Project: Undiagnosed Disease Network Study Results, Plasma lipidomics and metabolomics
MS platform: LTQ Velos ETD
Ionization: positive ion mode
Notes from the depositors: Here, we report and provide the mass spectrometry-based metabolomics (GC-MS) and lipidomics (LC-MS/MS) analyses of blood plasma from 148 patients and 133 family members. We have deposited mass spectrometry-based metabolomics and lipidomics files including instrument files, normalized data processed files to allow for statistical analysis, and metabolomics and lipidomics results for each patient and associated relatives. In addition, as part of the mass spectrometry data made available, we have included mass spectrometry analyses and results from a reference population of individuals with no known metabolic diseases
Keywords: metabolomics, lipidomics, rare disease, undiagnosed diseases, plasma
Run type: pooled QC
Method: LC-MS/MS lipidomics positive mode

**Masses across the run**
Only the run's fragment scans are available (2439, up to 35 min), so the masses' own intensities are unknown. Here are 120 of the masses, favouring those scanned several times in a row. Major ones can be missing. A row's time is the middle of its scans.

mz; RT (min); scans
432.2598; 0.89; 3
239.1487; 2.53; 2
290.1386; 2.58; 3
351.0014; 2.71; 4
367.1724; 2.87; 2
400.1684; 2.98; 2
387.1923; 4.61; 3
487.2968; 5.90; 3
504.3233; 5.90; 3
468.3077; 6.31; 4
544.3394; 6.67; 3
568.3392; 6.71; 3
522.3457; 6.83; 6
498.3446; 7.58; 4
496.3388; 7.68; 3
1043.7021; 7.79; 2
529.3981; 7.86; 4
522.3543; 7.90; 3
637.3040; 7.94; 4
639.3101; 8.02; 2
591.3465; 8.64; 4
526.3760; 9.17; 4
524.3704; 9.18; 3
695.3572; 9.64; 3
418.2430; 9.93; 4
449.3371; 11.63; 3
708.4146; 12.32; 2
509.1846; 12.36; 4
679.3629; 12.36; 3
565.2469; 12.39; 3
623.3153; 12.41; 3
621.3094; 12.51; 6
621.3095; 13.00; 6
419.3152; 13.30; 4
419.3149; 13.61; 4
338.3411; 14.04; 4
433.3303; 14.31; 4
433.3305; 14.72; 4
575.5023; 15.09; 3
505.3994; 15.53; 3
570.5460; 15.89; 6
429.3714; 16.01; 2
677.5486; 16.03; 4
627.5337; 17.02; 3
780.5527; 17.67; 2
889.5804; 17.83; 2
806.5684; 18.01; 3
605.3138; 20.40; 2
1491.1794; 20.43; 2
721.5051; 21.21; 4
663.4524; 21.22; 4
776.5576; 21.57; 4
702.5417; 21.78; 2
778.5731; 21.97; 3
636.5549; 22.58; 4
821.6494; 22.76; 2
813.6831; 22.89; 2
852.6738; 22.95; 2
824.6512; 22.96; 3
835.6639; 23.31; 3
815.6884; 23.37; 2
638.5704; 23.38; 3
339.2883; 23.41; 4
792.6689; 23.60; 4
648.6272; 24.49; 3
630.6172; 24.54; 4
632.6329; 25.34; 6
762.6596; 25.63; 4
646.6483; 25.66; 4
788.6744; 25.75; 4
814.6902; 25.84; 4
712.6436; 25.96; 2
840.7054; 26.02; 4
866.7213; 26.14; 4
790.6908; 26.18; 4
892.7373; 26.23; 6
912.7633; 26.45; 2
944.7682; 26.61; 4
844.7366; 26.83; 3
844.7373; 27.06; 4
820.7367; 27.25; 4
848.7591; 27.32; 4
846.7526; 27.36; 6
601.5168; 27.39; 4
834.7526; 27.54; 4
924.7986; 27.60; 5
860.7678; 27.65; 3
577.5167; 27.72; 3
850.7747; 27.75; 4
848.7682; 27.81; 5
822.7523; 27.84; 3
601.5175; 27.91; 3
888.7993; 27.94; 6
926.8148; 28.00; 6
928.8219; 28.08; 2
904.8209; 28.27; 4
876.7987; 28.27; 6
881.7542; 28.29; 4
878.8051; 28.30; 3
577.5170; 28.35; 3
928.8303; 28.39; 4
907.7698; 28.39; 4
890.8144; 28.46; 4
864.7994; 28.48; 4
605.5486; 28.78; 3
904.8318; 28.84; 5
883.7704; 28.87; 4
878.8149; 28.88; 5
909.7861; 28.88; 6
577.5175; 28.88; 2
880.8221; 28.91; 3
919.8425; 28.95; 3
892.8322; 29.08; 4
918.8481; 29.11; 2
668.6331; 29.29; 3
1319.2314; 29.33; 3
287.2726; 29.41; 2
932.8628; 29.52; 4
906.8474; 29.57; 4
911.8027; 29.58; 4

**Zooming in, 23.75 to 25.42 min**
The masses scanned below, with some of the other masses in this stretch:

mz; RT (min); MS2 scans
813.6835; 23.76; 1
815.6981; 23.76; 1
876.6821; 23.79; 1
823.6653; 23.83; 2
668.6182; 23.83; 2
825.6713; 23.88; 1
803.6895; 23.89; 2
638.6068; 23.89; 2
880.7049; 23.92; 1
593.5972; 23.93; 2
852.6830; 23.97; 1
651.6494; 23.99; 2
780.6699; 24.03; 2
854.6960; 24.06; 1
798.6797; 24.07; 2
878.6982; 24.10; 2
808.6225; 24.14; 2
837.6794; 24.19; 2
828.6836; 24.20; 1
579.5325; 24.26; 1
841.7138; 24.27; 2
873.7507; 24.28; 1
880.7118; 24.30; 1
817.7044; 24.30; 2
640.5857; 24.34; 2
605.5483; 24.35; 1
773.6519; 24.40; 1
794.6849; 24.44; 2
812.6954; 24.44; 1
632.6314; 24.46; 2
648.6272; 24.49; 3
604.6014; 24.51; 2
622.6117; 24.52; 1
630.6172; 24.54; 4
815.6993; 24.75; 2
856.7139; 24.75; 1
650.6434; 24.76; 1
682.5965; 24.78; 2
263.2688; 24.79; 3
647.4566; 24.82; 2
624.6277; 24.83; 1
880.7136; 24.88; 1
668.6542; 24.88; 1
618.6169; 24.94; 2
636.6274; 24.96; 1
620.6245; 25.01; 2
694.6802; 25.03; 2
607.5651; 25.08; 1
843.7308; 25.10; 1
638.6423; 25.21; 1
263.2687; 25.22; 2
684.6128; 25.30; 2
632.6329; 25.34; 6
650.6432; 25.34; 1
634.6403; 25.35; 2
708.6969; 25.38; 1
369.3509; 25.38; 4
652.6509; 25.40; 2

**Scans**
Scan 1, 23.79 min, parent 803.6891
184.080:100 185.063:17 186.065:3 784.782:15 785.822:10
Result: Tentative composition C46H94N2O6P+. What was isolated is the M+2 isotope of that ion.

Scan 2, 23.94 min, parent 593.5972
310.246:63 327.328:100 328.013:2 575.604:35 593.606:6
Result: Tentative composition C38H77N2O2+. This scan alone may not settle the call.

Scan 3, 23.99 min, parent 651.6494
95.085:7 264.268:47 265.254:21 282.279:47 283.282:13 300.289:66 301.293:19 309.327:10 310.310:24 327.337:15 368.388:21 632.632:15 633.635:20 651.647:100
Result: Likely inorganic or metal-containing ion. This scan alone may not settle the call.

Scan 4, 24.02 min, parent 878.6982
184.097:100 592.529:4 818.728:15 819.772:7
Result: Likely the lipid PC O-44:5 (C52H96NO7P, [M+H]+). This scan alone may not settle the call.

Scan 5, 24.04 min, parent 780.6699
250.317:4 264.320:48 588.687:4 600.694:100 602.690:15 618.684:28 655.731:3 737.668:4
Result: The ion is C47H90NO7+. This scan alone may not settle the call. Much of the strong signal is not assigned to this ion.

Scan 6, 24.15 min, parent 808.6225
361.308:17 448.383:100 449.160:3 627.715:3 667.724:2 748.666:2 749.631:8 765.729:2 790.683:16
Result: The ion is C47H87NO7P+. Likely class: Glycerophospholipids. This scan alone may not settle the call.

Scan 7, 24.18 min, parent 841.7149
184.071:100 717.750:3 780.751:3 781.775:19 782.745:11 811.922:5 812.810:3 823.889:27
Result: Tentative composition C49H98N2O6P+. This scan alone may not settle the call.

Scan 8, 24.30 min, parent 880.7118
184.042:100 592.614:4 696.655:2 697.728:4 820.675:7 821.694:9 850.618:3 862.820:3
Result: Tentative composition C52H99NO7P+. This scan alone may not settle the call.

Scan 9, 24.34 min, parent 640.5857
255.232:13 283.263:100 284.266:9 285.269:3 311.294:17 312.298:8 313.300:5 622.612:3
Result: Peaks explained: 311.294 C20H39O2+, 283.263 C18H35O2+. Tentative composition C39H78NO5+.

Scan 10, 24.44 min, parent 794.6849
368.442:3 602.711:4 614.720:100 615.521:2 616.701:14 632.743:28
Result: The ion is C48H92NO7+. This scan alone may not settle the call. Much of the strong signal is not assigned to this ion.

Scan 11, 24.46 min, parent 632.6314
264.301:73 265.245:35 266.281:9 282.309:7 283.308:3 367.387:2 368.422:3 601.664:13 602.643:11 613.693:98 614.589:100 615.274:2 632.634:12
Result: The ion is C42H82NO2+. This scan alone may not settle the call. Much of the strong signal is not assigned to this ion.

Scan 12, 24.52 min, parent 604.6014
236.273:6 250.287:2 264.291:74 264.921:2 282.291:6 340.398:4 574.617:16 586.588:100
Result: Tentative composition C40H78NO2+. This scan alone may not settle the call.

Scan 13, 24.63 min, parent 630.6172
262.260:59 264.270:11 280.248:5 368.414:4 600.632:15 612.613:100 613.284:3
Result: Tentative composition C42H80NO2+. This scan alone may not settle the call.

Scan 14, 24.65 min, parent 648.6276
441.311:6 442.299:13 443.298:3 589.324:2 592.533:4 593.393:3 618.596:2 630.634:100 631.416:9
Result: The ion is C42H82NO3+. This scan alone may not settle the call.

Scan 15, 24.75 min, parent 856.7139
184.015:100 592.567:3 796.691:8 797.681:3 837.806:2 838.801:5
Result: Tentative composition C50H99NO7P+. This scan alone may not settle the call.

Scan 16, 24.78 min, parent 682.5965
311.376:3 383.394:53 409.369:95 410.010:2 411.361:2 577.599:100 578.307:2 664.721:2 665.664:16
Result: Tentative composition C41H80NO6+.

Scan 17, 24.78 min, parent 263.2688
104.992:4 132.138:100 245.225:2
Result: Tentative composition C14H35N2O2+.

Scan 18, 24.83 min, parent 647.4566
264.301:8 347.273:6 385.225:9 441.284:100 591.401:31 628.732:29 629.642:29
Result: Tentative composition C42H64O3P+.

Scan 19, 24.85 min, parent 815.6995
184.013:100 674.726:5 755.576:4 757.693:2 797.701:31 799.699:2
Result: Likely the lipid SM 42:1;O2 (C47H95N2O6P, [M+H]+).

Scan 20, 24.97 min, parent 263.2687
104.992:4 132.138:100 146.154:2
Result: Tentative composition C14H35N2O2+.

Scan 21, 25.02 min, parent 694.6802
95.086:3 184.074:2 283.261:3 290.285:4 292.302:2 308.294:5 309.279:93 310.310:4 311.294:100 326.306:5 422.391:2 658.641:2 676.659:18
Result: Tentative formulas, best first: C43H88N3O3+ 0.51. The first would be C43H87N3O3 as [M+H]+.

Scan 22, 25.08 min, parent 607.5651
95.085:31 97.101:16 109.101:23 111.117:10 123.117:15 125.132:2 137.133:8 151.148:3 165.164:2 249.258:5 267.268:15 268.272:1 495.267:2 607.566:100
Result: The ion is C39H75O4+. Likely class: Glycerolipids.

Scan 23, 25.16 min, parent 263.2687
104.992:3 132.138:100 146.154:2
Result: Tentative composition C14H35N2O2+.

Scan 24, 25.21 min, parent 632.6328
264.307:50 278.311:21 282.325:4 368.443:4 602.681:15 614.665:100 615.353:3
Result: The ion is C42H82NO2+. This scan alone may not settle the call. Much of the strong signal is not assigned to this ion.

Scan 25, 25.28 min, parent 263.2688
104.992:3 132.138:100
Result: Tentative composition C14H35N2O2+.

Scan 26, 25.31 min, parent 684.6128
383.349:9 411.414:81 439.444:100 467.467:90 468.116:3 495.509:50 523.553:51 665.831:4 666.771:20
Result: The ion is C41H82NO6+. This scan alone may not settle the call. Much of the strong signal is not assigned to this ion.

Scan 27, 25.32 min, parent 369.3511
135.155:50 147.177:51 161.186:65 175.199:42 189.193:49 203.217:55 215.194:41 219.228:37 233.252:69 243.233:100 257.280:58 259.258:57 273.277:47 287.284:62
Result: The ion is C27H45+. This scan alone may not settle the call. Much of the strong signal is not assigned to this ion.

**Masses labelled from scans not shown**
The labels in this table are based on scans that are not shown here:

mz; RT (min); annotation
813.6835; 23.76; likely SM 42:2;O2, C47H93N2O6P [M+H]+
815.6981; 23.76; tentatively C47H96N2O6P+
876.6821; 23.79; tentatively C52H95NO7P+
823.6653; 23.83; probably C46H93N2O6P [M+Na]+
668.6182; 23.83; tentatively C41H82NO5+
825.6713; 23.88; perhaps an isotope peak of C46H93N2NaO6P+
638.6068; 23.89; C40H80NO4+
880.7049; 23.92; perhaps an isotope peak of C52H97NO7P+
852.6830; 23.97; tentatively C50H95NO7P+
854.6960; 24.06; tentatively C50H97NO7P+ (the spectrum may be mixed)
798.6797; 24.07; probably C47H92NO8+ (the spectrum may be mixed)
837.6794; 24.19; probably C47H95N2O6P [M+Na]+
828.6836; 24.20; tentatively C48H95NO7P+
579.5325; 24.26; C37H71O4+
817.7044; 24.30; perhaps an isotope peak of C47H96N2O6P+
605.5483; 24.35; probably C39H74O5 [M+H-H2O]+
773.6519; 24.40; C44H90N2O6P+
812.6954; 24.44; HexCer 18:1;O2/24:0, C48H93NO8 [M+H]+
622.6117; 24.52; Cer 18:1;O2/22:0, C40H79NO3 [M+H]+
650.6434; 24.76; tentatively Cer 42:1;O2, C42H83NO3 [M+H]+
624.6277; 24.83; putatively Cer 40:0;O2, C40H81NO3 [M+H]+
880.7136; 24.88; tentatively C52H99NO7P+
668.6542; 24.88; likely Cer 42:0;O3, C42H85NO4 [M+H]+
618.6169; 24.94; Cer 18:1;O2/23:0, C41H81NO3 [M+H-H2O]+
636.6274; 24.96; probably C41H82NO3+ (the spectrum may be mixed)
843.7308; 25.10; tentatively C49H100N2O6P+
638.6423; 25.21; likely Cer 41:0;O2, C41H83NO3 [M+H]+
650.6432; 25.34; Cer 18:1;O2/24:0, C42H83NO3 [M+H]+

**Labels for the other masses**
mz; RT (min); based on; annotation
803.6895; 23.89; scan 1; perhaps an isotope peak of C46H94N2O6P+
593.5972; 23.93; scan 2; tentatively C38H77N2O2+
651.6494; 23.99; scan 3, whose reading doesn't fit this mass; unknown
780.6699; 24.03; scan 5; probably C47H90NO7+ (the spectrum may be mixed)
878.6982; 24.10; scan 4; likely PC O-44:5, C52H96NO7P [M+H]+
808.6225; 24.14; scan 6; probably C47H87NO7P+
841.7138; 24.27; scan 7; tentatively C49H98N2O6P+
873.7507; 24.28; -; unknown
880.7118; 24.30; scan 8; tentatively C52H99NO7P+
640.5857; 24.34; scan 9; tentatively C39H78NO5+
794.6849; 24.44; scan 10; probably C48H92NO7+ (the spectrum may be mixed)
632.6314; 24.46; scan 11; probably C42H82NO2+ (the spectrum may be mixed)
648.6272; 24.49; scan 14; probably C42H82NO3+
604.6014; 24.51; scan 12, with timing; probably [M+H-H2O]+ of the molecule that gives 622.6117 (Cer 18:1;O2/22:0)
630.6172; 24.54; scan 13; tentatively C42H80NO2+
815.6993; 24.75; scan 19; likely SM 42:1;O2, C47H95N2O6P [M+H]+
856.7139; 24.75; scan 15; tentatively C50H99NO7P+
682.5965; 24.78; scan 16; tentatively C41H80NO6+
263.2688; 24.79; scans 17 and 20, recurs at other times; tentatively C14H35N2O2+ (perhaps background, or a peak's tail)
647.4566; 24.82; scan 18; tentatively C42H64O3P+
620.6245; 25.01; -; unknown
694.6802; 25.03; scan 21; unknown
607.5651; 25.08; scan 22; C39H75O4+
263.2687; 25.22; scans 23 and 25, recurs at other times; tentatively C14H35N2O2+ (perhaps background, or a peak's tail)
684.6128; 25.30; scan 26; probably C41H82NO6+ (the spectrum may be mixed)
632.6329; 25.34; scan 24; probably C42H82NO2+ (the spectrum may be mixed)
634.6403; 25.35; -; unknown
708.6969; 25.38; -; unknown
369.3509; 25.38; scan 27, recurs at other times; probably C27H45+ (the spectrum may be mixed) (perhaps background, or a peak's tail)
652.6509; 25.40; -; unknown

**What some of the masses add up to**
- At 24.52 min, 2 masses probably come from one molecule, Cer 18:1;O2/22:0 (C40H79NO3): 622.6117 [M+H]+ and 604.6014 [M+H-H2O]+.